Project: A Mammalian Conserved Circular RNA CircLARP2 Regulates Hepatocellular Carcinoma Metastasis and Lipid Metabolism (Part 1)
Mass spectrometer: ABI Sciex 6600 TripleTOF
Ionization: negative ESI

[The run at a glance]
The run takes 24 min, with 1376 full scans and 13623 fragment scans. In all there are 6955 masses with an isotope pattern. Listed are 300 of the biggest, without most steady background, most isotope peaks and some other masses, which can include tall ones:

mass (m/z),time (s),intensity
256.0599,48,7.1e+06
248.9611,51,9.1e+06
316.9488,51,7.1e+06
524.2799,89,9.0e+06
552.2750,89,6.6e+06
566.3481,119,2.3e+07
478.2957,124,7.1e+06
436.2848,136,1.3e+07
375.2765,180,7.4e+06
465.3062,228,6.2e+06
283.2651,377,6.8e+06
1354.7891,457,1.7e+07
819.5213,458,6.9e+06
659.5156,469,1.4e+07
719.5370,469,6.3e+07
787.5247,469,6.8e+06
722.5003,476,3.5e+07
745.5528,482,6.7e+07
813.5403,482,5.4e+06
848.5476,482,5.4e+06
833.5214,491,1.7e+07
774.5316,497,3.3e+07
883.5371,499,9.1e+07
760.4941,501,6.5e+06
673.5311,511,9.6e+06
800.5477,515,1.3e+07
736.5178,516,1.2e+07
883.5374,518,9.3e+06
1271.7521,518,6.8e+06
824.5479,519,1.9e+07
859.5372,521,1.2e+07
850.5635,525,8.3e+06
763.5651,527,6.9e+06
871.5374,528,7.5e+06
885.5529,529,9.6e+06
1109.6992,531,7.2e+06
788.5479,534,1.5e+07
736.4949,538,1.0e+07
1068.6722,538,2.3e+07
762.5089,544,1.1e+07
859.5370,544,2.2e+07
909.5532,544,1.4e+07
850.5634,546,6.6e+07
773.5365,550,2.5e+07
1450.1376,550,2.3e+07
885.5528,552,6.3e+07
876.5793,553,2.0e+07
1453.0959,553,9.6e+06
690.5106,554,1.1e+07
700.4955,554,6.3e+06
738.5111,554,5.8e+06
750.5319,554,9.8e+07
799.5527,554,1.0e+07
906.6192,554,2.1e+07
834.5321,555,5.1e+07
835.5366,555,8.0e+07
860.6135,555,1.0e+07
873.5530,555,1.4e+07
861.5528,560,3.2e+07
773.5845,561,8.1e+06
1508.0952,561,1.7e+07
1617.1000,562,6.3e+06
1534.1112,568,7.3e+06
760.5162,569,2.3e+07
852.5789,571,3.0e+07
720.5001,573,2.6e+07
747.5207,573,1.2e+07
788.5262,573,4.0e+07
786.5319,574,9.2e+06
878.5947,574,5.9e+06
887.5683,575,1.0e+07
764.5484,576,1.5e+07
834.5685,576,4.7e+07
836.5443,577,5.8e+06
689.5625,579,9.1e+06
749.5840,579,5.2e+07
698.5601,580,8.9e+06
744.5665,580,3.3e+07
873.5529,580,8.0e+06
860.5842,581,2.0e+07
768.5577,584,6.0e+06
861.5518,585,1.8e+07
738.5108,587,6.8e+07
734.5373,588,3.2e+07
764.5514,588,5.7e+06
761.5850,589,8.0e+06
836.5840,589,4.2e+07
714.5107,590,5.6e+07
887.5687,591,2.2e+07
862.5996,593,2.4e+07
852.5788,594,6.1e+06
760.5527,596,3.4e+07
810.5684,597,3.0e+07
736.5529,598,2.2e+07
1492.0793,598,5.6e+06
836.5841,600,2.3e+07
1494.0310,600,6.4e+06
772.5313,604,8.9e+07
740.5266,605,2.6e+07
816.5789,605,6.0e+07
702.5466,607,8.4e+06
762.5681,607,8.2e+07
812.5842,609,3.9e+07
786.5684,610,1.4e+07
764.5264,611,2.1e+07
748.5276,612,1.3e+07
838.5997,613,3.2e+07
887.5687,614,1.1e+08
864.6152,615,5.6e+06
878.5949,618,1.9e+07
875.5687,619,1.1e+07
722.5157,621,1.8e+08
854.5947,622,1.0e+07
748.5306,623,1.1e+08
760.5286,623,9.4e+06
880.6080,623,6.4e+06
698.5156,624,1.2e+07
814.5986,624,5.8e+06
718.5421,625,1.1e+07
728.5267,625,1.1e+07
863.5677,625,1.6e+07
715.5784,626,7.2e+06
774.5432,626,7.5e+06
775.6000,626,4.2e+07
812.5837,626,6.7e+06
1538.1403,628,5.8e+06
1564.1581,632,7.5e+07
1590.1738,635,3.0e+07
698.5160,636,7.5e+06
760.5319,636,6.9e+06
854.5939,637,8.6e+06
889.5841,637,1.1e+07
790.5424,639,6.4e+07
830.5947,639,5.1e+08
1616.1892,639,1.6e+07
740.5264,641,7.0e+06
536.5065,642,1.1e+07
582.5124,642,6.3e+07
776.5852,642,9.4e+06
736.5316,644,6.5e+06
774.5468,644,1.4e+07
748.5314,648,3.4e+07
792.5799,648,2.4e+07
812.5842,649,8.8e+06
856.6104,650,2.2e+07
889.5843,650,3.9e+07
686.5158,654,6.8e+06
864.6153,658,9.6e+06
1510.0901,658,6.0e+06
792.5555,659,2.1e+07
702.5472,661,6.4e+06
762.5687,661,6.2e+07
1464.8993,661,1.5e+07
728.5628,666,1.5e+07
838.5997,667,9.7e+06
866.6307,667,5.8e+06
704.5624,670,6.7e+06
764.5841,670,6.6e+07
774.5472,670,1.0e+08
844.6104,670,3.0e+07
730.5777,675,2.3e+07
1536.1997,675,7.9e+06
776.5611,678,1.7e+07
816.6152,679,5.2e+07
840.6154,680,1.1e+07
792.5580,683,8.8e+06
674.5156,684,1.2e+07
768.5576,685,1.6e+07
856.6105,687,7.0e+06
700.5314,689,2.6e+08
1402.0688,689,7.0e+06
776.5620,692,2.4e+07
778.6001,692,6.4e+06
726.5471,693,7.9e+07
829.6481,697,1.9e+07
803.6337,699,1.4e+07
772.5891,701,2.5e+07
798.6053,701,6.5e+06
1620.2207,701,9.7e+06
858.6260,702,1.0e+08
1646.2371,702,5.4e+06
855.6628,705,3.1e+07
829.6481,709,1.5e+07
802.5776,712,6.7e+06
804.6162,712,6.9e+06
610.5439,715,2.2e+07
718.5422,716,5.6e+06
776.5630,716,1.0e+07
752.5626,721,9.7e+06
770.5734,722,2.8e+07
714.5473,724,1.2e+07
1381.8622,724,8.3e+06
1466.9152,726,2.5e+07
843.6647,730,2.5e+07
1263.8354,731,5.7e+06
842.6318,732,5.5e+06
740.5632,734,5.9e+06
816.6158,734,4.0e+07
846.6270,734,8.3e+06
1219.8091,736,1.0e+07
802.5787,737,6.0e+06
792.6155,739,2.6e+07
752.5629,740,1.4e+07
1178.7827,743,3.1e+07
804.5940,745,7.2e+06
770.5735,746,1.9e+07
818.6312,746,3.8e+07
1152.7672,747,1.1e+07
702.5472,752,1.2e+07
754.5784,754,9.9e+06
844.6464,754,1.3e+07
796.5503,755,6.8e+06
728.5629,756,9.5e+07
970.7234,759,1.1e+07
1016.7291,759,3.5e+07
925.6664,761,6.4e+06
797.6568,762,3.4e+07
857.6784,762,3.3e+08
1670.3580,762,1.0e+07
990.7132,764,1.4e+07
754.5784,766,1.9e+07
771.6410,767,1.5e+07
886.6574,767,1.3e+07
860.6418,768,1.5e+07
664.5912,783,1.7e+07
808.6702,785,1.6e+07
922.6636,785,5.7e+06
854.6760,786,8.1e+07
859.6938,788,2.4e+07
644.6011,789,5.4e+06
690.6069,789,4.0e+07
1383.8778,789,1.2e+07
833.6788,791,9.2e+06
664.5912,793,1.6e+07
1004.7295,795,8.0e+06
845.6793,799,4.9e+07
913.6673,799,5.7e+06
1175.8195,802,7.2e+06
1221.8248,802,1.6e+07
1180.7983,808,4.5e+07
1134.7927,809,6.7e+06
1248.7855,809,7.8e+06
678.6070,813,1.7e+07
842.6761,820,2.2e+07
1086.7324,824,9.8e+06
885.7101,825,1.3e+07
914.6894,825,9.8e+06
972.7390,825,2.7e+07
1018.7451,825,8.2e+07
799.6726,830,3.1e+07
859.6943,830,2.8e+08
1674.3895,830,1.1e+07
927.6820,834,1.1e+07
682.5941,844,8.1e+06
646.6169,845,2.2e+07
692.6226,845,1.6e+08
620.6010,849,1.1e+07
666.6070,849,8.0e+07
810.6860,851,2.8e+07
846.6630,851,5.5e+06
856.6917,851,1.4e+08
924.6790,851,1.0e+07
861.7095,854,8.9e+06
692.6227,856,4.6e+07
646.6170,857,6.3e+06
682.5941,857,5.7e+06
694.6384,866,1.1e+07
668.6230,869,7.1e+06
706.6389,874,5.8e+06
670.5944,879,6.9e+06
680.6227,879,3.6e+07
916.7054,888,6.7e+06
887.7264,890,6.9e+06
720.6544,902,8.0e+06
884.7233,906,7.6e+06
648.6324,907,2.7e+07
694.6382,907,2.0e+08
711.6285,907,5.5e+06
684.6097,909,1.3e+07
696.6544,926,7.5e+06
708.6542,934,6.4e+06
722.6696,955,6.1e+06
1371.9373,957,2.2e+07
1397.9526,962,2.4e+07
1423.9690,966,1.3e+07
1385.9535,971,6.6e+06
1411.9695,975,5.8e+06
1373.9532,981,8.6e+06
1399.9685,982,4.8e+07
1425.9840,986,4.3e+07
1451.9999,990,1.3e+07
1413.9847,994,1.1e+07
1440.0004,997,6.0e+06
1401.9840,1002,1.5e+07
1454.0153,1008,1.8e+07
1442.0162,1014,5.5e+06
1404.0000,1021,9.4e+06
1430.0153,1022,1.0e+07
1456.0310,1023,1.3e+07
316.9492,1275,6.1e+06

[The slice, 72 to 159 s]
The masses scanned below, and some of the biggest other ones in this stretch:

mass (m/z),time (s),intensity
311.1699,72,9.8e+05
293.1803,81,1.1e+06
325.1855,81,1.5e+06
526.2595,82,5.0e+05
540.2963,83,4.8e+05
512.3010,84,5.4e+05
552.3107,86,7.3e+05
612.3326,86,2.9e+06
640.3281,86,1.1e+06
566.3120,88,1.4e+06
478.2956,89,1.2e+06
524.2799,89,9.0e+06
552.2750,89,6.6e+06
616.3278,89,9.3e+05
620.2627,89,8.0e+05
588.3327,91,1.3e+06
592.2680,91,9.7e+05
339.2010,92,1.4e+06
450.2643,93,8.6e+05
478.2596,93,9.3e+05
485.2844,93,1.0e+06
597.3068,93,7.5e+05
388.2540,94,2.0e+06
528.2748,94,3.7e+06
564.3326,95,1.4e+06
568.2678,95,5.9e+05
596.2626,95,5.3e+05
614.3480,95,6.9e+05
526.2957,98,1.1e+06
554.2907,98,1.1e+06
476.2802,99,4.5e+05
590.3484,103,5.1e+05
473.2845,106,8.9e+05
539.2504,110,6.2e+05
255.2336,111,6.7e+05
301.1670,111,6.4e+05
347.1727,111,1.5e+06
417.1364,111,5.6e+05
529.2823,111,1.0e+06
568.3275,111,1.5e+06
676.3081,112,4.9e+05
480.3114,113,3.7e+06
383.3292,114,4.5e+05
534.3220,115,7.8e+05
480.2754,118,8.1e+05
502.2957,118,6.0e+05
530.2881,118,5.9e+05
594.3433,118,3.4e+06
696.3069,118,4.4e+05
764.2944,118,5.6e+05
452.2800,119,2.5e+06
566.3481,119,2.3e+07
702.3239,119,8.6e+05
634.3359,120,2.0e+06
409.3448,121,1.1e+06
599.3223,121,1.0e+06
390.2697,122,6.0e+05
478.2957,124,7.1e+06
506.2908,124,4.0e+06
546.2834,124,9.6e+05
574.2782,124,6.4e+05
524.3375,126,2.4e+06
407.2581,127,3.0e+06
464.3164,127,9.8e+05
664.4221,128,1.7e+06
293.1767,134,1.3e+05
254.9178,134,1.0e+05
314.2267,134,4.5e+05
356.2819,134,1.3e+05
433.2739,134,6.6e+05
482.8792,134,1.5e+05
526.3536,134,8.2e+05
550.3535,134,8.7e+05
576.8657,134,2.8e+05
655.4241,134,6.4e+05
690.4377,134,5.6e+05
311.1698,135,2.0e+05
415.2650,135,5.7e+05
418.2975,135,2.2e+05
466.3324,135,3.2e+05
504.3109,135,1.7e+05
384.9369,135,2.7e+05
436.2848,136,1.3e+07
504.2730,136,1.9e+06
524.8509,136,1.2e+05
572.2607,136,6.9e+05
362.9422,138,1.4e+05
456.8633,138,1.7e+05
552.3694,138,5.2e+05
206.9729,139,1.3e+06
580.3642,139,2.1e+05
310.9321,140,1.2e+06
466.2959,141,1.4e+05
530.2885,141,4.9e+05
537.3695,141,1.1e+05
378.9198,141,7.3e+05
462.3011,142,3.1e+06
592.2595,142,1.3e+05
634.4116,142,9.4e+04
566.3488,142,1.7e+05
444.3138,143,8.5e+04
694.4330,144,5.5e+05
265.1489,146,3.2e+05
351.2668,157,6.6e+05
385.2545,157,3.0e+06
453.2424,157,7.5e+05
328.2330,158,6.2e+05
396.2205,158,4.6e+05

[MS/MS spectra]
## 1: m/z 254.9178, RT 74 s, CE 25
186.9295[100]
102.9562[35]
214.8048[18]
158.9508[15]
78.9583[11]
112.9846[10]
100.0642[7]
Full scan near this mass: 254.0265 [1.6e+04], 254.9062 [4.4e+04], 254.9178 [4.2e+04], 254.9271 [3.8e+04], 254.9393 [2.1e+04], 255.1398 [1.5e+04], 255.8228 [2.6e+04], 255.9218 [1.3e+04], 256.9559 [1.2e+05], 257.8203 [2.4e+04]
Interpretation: Reads as inorganic or metal-containing ion. The spectrum may be mixed.

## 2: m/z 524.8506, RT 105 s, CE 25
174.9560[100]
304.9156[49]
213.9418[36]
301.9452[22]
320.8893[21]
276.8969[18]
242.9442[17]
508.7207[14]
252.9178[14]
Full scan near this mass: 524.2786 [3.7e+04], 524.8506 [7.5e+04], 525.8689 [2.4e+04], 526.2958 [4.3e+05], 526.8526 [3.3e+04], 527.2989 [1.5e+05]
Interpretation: Reads as inorganic or metal-containing ion.

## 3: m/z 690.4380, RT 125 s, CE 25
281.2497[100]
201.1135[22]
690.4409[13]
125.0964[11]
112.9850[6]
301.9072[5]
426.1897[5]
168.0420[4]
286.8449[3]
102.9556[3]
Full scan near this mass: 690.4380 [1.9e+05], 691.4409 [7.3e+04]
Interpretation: C35H65NO10P-; most likely C35H66NO10P as [M-H]-. No structure assigned.
Peak formulas, by exact mass: 690.4409 C35H65NO10P- (precursor); 281.2497 C18H33O2-; 201.1135 C10H17O4-

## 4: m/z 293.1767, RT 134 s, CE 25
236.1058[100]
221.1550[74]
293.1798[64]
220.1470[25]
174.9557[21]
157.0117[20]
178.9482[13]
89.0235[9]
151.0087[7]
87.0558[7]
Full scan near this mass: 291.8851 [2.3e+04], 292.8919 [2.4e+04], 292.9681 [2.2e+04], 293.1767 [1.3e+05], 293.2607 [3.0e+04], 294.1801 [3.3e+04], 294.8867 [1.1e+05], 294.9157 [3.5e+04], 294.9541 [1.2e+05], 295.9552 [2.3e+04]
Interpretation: Formula candidates: C17H25O4-, score 0.86.

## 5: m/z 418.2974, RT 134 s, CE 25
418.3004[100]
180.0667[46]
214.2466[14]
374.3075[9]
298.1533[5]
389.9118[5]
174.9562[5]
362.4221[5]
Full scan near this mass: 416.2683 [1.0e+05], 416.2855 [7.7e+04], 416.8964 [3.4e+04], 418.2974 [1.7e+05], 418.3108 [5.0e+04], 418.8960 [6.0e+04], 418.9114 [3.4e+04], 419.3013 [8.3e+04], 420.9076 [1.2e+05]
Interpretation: Formula candidates: C25H40NO4-, score 0.63. Top candidate: [M-H]- of C25H41NO4. Under C25H40NO4-: peaks explained: 374.3075 C24H40NO2-, 180.0667 C9H10NO3-. Losses from the precursor: CO2 to 374.3075.

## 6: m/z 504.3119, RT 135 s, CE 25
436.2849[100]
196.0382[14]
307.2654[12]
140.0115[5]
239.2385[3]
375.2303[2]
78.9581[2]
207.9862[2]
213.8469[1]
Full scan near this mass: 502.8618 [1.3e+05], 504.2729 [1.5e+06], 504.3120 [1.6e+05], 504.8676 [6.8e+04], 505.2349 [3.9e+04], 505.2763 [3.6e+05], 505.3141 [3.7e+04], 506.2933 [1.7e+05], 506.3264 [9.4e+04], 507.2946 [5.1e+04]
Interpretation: C25H47NO7P-; most likely C25H48NO7P as [M-H]-. No structure assigned. Class: Glycerophospholipids. The spectrum may be mixed.
Peak formulas, by exact mass: 436.2849 C21H43NO6P- loss of C4H4O; 307.2654 C20H35O2-; 196.0382 C5H11NO5P-; 140.0115 C2H7NO4P-

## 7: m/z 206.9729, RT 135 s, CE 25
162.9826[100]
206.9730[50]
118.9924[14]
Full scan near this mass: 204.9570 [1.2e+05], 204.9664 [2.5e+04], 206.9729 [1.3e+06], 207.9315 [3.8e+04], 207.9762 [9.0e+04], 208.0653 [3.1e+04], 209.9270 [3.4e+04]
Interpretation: Reads as inorganic or metal-containing ion. This scan alone may not settle the call.

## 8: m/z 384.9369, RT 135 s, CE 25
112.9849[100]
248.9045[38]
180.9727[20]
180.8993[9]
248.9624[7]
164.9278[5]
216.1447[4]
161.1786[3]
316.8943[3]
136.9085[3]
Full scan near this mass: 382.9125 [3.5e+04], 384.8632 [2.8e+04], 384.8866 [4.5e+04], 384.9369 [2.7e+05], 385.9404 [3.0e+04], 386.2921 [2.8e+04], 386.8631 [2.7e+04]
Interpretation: Reads as inorganic or metal-containing ion.

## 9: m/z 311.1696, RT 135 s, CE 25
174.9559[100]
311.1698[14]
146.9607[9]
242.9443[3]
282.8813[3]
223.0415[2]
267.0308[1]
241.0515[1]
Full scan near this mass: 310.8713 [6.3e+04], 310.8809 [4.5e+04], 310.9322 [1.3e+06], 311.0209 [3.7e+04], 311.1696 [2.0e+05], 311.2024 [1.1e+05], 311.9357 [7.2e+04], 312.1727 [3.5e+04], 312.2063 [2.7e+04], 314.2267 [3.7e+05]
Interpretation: Best ion formula, uncertain: C17H27O3S-. This spectrum alone may not be enough to confirm it. Much of the strong signal is not assigned to this ion. The spectrum may be mixed.

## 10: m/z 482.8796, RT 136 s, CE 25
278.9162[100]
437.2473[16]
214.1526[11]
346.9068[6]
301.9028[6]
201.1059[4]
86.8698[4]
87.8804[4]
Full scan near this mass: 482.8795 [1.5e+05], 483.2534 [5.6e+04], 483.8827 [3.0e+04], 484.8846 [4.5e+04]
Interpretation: Reads as inorganic or metal-containing ion.

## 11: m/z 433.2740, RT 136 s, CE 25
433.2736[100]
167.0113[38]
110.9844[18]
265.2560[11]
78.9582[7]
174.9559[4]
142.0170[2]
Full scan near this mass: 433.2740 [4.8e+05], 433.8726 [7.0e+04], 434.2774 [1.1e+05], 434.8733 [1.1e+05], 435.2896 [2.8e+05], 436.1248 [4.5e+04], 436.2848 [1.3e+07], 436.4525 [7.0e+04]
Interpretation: Best ion formula, uncertain: C22H42O6P-.

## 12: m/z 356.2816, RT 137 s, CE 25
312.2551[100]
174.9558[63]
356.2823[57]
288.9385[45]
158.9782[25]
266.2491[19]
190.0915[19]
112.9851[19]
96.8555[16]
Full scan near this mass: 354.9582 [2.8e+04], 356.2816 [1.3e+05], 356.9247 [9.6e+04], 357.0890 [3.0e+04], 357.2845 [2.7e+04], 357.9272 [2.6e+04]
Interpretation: Best ion formula, uncertain: C20H38NO4-. Much of the strong signal is not assigned to this ion.

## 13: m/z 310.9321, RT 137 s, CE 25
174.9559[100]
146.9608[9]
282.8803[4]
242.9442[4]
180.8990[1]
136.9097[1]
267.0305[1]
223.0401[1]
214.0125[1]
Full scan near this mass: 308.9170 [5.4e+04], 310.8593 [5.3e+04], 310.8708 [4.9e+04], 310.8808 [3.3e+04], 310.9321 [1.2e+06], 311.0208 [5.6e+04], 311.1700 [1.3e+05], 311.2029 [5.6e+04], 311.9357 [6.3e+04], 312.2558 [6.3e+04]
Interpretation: Reads as inorganic or metal-containing ion.

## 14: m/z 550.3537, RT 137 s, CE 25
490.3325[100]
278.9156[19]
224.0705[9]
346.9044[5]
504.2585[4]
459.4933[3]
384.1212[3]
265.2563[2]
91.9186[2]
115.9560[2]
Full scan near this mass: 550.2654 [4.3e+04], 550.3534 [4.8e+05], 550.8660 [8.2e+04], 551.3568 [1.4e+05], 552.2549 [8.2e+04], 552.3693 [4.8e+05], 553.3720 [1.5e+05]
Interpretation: Tentatively the lipid LPC O-18:2 (C26H52NO6P, [M+HCOO]-).
Peak formulas, by exact mass: 490.3325 C25H49NO6P- loss of C2H4O2; 224.0705 C7H15NO5P-

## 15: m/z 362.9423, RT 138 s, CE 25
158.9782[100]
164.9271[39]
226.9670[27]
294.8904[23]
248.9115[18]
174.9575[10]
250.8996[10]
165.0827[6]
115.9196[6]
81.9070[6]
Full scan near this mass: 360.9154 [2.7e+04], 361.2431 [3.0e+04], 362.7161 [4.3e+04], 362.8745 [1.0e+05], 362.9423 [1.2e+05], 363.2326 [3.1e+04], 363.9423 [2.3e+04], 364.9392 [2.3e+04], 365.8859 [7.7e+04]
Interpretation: Reads as inorganic or metal-containing ion. The spectrum may be mixed.

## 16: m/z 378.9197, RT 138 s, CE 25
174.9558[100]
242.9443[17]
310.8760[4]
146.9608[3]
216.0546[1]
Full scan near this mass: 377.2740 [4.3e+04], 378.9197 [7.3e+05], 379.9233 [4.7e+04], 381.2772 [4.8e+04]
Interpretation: Reads as inorganic or metal-containing ion.

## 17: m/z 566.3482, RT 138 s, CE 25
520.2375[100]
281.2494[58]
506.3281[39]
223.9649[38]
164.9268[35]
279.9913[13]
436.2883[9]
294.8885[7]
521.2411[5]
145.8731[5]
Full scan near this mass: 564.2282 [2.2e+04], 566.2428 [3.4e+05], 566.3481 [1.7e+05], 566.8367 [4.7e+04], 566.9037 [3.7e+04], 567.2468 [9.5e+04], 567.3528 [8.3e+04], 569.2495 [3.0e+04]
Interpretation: The ion is C27H53NO9P-. This scan alone may not settle the call. Much of the strong signal is not assigned to this ion. The spectrum may be mixed.

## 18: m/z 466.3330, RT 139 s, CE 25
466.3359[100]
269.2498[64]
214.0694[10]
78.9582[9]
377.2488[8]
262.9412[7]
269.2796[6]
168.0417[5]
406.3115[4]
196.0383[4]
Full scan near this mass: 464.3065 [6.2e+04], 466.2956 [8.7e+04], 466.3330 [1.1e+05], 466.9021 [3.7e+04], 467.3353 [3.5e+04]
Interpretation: Formula candidates: C23H49NO6P-, score 0.16.

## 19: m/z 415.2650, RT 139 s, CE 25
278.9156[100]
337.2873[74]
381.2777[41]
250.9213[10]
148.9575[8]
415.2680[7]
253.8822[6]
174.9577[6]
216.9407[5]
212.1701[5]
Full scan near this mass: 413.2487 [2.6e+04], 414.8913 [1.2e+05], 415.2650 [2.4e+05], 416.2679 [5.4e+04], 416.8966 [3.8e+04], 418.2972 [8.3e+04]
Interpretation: C21H39N2O4S-; most likely C21H40N2O4S as [M-H]-. No structure assigned.
Peak formulas, by exact mass: 415.2680 C21H39N2O4S- (precursor); 381.2777 C21H37N2O4- loss of H2S; 337.2873 C20H37N2O2- loss of CH2O2S

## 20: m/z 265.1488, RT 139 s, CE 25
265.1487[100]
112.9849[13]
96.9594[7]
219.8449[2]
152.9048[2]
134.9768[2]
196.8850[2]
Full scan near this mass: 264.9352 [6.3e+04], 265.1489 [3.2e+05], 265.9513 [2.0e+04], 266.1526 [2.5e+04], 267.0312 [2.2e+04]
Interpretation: Best ion formula, uncertain: C12H25O4S-.

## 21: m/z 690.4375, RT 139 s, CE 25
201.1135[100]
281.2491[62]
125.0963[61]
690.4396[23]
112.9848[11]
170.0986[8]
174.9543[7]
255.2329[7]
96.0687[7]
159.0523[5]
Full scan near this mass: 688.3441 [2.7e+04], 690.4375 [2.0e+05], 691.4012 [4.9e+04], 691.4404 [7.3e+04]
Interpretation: C35H65NO10P-; most likely C35H66NO10P as [M-H]-. No structure assigned.
Peak formulas, by exact mass: 690.4396 C35H65NO10P- (precursor); 281.2491 C18H33O2-; 255.2329 C16H31O2-; 201.1135 C10H17O4-; 170.0986 C12H12N-

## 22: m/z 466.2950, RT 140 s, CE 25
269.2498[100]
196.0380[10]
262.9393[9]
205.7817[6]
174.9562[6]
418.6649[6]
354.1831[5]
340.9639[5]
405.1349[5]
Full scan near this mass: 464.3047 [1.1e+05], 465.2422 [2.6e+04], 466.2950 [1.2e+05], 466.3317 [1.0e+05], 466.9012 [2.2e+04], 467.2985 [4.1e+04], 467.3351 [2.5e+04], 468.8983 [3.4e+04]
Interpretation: Lipid: LPE 17:0 (C22H46NO7P, [M-H]-). The spectrum gives chain length, not branching or attachment site.
Peak formulas, by exact mass: 269.2498 C17H33O2-; 196.0380 C5H11NO5P-

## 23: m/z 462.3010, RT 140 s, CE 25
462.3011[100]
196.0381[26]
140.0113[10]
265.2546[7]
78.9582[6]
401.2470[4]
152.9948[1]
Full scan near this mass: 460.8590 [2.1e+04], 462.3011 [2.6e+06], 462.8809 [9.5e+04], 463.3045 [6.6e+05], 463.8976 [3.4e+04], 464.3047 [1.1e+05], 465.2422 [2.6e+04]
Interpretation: The ion is C23H45NO6P-.
Peak formulas, by exact mass: 462.3011 C23H45NO6P- (precursor); 401.2470 C21H38O5P- loss of C2H7NO; 265.2546 C18H33O-; 196.0381 C5H11NO5P-; 140.0113 C2H7NO4P-

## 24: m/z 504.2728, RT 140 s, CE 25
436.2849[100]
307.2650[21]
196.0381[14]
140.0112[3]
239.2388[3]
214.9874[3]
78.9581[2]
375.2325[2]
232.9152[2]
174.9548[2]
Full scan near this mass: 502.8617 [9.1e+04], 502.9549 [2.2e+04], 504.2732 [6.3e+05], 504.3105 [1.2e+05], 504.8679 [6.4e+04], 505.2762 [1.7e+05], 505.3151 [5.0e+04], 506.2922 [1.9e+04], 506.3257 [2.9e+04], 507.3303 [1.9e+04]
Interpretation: Likely the lipid LPE O-16:1 (C21H44NO6P, [M-H+HCOONa]-). This ion alone may not settle the call.
Peak formulas, by exact mass: 436.2849 C21H43NO6P- loss of CHNaO2; 307.2650 C20H35O2-

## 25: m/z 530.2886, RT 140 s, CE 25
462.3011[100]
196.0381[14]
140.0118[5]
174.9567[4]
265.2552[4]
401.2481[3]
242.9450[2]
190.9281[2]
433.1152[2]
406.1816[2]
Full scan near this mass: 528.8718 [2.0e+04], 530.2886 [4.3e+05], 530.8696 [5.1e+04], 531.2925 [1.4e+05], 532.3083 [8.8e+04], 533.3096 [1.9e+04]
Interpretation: Tentatively the lipid LPE O-18:2 (C23H46NO6P, [M-H+HCOONa]-). This ion alone may not settle the call.
Peak formulas, by exact mass: 462.3011 C23H45NO6P- loss of CHNaO2

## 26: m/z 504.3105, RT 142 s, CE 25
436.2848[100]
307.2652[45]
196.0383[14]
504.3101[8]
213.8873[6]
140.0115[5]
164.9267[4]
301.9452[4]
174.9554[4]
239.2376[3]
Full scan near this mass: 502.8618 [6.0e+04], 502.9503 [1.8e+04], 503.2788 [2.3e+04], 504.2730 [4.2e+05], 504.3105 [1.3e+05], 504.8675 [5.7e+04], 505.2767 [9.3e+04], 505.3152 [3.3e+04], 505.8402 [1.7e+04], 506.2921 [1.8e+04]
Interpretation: C25H47NO7P-; most likely C25H48NO7P as [M-H]-. No structure assigned. Class: Glycerophospholipids. The spectrum may be mixed.
Peak formulas, by exact mass: 504.3101 C25H47NO7P- (precursor); 436.2848 C21H43NO6P- loss of C4H4O; 307.2652 C20H35O2-; 196.0383 C5H11NO5P-; 140.0115 C2H7NO4P-

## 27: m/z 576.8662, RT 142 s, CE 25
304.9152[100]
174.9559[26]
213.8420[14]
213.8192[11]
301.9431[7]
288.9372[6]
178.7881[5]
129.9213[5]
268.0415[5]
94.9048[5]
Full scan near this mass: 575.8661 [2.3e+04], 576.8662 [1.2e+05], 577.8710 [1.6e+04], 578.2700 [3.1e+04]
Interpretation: Reads as inorganic or metal-containing ion.

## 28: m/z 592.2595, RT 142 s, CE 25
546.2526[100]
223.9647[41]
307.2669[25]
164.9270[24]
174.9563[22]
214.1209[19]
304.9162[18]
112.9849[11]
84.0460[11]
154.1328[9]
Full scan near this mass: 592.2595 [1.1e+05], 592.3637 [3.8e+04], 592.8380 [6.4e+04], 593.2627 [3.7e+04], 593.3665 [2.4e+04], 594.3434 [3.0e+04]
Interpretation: Losses from the precursor: CH2O2 to 546.2526.

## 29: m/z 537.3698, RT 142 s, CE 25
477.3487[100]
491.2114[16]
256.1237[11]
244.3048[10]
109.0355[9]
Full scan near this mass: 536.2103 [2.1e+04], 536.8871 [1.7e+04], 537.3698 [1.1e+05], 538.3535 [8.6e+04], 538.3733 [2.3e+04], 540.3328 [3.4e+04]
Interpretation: Formula candidates: C26H54N2O7P-, score 0.35. Losses from the precursor: C2H4O2 to 477.3487.

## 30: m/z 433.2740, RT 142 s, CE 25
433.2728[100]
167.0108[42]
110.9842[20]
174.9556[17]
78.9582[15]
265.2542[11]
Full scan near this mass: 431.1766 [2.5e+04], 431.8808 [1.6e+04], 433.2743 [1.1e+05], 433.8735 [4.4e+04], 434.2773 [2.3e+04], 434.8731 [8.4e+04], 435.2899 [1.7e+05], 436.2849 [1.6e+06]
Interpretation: Best ion formula, uncertain: C22H42O6P-. This ion alone may not settle the call.

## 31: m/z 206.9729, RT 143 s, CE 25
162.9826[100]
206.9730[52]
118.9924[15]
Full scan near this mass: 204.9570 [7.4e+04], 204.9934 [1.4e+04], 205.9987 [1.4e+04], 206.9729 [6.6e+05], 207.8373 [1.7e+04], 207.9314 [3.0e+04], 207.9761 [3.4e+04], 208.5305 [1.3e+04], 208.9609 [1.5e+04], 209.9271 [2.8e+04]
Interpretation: Reads as inorganic or metal-containing ion. This scan alone may not settle the call.

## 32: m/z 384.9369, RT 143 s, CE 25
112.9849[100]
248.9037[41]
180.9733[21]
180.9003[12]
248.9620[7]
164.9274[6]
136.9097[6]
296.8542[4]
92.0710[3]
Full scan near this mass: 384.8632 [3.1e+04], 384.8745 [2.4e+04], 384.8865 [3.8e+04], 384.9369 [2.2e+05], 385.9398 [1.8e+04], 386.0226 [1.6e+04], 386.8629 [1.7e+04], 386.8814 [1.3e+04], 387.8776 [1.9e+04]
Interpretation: Reads as inorganic or metal-containing ion.

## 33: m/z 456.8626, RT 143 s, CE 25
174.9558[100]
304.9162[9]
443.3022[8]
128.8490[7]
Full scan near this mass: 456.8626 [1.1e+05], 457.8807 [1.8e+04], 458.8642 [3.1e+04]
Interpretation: Reads as inorganic or metal-containing ion. This scan alone may not settle the call.

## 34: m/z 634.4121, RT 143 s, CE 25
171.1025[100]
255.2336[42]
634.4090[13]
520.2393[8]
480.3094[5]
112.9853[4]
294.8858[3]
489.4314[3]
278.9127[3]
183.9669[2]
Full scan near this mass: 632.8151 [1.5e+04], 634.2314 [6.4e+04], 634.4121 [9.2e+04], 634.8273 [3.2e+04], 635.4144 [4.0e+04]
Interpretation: C32H61NO9P-; most likely C32H62NO9P as [M-H]-. No structure assigned. This scan alone may not settle the call. The spectrum may be mixed.
Chance of each structure for C32H62NO9P [M-H]-: CCCCCCCCCCCCCCCC(=O)OCC(COP(=O)(O)OCCN(C)C)OC(=O)CCCCCCCC=O: 13%; not listed: 87%
Peak formulas, by exact mass: 634.4090 C32H61NO9P- (precursor); 255.2336 C16H31O2-; 171.1025 C9H15O3-

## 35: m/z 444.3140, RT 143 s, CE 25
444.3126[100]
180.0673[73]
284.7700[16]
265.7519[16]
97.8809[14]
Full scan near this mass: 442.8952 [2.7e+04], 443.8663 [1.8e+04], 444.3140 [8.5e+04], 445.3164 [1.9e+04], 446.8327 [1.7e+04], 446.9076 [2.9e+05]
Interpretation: Best ion formula, uncertain: C27H42NO4-.
Peak formulas, by exact mass: 444.3126 C27H42NO4- (precursor); 180.0673 C9H10NO3-

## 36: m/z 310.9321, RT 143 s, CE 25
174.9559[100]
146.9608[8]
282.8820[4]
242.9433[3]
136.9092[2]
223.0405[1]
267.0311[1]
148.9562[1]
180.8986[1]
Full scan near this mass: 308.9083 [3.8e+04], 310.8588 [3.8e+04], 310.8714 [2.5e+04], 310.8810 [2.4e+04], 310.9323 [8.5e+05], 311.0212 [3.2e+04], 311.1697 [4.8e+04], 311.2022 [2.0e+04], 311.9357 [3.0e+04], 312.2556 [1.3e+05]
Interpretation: Reads as inorganic or metal-containing ion.

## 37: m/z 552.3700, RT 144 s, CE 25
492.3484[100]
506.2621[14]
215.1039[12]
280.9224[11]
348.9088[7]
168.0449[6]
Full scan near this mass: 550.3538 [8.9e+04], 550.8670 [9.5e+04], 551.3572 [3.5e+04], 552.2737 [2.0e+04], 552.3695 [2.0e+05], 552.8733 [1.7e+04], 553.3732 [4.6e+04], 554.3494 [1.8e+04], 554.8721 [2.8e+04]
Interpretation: The ion is C27H55NO8P-.
Peak formulas, by exact mass: 492.3484 C25H51NO6P- loss of C2H4O2

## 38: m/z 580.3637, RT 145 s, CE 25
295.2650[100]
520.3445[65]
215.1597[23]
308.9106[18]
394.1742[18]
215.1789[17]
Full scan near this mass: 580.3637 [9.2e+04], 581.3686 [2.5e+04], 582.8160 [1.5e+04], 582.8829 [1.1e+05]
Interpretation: lysophosphatidylcholine; LPC 19:1; C27H54NO7P; [M+HCOO]-.
Peak formulas, by exact mass: 295.2650 C19H35O2-

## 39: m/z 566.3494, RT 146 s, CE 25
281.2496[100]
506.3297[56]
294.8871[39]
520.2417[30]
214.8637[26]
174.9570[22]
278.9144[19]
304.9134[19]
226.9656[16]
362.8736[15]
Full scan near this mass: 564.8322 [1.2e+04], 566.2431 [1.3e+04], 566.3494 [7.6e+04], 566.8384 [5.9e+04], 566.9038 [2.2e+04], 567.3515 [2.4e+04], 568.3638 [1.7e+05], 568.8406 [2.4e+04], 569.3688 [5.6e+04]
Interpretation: lysophosphatidylcholine; LPC 18:1; C26H52NO7P; [M+HCOO]-. The chain is known only by its carbons and double bonds.
Peak formulas, by exact mass: 281.2496 C18H33O2-

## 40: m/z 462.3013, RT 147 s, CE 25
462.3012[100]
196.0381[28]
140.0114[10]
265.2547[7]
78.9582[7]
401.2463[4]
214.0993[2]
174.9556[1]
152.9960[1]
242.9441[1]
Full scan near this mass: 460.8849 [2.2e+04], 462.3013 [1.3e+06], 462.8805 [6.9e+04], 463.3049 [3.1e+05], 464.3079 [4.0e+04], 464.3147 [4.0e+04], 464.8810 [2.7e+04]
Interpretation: Appears at about the same time as scan 25, and the two masses fit one molecule, C23H46NO6P, as [M-H+HCOONa]- there and [M-H]- here. That would make the ion C23H45NO6P-.
Peak formulas, by exact mass: 462.3012 C23H45NO6P- (precursor); 401.2463 C21H38O5P- loss of C2H7NO; 265.2547 C18H33O-; 196.0381 C5H11NO5P-; 140.0114 C2H7NO4P-

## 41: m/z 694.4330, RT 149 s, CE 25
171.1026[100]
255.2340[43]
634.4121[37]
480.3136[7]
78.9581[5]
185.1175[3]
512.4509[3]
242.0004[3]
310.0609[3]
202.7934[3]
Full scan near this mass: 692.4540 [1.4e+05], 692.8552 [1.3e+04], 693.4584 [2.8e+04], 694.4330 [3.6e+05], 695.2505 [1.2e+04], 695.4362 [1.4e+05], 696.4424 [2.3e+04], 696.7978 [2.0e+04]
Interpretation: [M+HCOO]- of PC 25:1;O, C33H64NO9P.
Peak formulas, by exact mass: 634.4121 C32H61NO9P- loss of C2H4O2; 255.2340 C16H31O2-; 171.1026 C9H15O3-

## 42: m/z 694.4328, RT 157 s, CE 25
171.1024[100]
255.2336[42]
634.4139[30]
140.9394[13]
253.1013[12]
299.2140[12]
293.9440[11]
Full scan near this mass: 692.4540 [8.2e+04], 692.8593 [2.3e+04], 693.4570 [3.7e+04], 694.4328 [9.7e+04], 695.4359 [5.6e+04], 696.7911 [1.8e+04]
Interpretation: [M+HCOO]- of PC 25:1;O, C33H64NO9P.
Peak formulas, by exact mass: 255.2336 C16H31O2-; 253.1013 C13H18O3P-; 171.1024 C9H15O3-

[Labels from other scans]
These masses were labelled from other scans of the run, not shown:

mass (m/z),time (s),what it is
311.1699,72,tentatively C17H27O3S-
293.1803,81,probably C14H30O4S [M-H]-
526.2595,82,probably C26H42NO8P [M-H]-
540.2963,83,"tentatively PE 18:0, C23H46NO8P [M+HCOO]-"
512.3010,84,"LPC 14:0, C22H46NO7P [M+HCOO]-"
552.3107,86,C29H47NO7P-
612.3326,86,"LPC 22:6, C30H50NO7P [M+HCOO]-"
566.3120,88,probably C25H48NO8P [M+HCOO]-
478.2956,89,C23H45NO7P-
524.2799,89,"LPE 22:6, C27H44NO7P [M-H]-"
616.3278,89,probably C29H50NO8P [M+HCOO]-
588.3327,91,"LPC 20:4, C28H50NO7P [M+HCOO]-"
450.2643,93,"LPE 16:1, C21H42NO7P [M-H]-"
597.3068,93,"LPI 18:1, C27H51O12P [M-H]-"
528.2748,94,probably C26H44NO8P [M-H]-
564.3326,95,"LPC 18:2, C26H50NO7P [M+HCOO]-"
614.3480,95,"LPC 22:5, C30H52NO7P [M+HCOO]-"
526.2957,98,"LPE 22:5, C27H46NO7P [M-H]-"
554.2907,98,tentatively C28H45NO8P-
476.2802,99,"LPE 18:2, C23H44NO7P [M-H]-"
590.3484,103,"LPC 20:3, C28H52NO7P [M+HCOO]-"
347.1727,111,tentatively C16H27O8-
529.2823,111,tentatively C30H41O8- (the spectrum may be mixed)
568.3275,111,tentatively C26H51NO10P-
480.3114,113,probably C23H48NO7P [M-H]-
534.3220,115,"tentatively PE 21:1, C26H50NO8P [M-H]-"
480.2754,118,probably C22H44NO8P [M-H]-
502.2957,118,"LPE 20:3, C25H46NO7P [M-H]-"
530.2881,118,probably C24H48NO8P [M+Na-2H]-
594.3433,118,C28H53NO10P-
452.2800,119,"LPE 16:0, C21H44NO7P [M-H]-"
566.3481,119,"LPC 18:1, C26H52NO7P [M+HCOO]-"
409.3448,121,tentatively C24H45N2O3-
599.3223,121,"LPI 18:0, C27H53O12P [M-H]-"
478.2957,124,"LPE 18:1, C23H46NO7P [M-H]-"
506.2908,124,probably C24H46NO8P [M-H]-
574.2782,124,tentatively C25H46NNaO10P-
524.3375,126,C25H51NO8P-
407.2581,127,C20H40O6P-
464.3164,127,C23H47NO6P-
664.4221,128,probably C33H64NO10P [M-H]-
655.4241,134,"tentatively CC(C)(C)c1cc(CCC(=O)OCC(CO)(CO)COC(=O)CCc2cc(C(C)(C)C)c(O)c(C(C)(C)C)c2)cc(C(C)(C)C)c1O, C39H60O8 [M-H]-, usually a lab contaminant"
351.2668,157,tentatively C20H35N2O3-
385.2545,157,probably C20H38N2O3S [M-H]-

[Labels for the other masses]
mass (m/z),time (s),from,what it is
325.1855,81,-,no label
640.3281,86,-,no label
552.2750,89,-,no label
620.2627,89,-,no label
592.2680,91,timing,probably [M-H+HCOONa]- of the molecule that gives 524.2799 (LPE 22:6)
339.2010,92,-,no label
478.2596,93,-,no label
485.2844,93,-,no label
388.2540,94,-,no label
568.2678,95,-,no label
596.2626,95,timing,probably [M-H+HCOONa]- of the molecule that gives 528.2748 (C26H44NO8P)
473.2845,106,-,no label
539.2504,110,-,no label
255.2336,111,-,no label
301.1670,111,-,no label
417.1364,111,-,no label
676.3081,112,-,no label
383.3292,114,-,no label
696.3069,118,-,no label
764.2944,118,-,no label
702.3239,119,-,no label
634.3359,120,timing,probably [M+HCOO+HCOONa]- of the molecule that gives 566.3481 (LPC 18:1)
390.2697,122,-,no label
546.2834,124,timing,probably [M-H+HCOONa]- of the molecule that gives 478.2957 (LPE 18:1)
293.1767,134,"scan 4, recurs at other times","no label (perhaps background, or a peak's tail)"
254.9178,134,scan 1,probably an inorganic or metal-containing ion
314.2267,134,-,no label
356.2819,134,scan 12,tentatively C20H38NO4- (the spectrum may be mixed)
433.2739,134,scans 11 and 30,tentatively C22H42O6P-
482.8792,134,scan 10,probably an inorganic or metal-containing ion
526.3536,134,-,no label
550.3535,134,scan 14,"tentatively LPC O-18:2, C26H52NO6P [M+HCOO]-"
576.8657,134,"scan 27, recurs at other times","probably an inorganic or metal-containing ion (perhaps background, or a peak's tail)"
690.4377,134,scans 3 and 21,probably C35H66NO10P [M-H]-
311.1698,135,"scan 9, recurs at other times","tentatively C17H27O3S- (the spectrum may be mixed) (perhaps background, or a peak's tail)"
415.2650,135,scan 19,probably C21H40N2O4S [M-H]-
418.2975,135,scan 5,no label
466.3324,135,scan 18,no label
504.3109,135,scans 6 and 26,probably C25H48NO7P [M-H]- (the spectrum may be mixed)
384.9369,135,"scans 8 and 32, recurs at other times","probably an inorganic or metal-containing ion (perhaps background, or a peak's tail)"
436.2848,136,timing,probably [M-H]- of the molecule that gives 504.2730 (likely LPE O-16:1)
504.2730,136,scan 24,"likely LPE O-16:1, C21H44NO6P [M-H+HCOONa]-"
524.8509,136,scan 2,probably an inorganic or metal-containing ion
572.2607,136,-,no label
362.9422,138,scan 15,probably an inorganic or metal-containing ion
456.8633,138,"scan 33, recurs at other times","probably an inorganic or metal-containing ion (perhaps background, or a peak's tail)"
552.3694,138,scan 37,C27H55NO8P-
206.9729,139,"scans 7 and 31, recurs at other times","probably an inorganic or metal-containing ion (perhaps background, or a peak's tail)"
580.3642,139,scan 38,"LPC 19:1, C27H54NO7P [M+HCOO]-"
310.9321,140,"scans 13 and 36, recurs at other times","probably an inorganic or metal-containing ion (perhaps background, or a peak's tail)"
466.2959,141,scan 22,"LPE 17:0, C22H46NO7P [M-H]-"
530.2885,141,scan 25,"tentatively LPE O-18:2, C23H46NO6P [M-H+HCOONa]-"
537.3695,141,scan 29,no label
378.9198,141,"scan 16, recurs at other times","probably an inorganic or metal-containing ion (perhaps background, or a peak's tail)"
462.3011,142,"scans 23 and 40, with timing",probably [M-H]- of the molecule that gives 530.2885 (tentatively LPE O-18:2)
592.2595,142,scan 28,no label
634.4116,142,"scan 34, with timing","C32H61NO9P-, probably an in-source fragment of the molecule that gives 694.4330 (PC 25:1;O)"
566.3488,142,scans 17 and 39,"LPC 18:1, C26H52NO7P [M+HCOO]-"
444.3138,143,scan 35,tentatively C27H42NO4-
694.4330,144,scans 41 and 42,"PC 25:1;O, C33H64NO9P [M+HCOO]-"
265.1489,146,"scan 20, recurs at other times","tentatively C12H25O4S- (perhaps background, or a peak's tail)"
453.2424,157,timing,probably [M-H+HCOONa]- of the molecule that gives 385.2545 (C20H38N2O3S)
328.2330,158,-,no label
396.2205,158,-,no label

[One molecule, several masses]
- At 89 s, 2 masses probably come from one molecule, LPE 22:6 (C27H44NO7P): 524.2799 [M-H]- and 592.2680 [M-H+HCOONa]-.
- At 94 s, 2 masses probably come from one molecule, C26H44NO8P: 528.2748 [M-H]- and 596.2626 [M-H+HCOONa]-.
- At 119 s, 2 masses probably come from one molecule, LPC 18:1 (C26H52NO7P): 566.3481 [M+HCOO]- and 634.3359 [M+HCOO+HCOONa]-.
- At 124 s, 2 masses probably come from one molecule, LPE 18:1 (C23H46NO7P): 478.2957 [M-H]- and 546.2834 [M-H+HCOONa]-.
- At 136 s, 2 masses probably come from one molecule, likely LPE O-16:1 (C21H44NO6P): 504.2730 [M-H+HCOONa]- and 436.2848 [M-H]-.
- At 141 s, 2 masses probably come from one molecule, tentatively LPE O-18:2 (C23H46NO6P): 530.2885 [M-H+HCOONa]- and 462.3011 [M-H]-.
- At 144 s, 2 masses probably come from one molecule, PC 25:1;O (C33H64NO9P): 694.4330 [M+HCOO]- and 634.4116 fragment.
- At 157 s, 2 masses probably come from one molecule, C20H38N2O3S: 385.2545 [M-H]- and 453.2424 [M-H+HCOONa]-.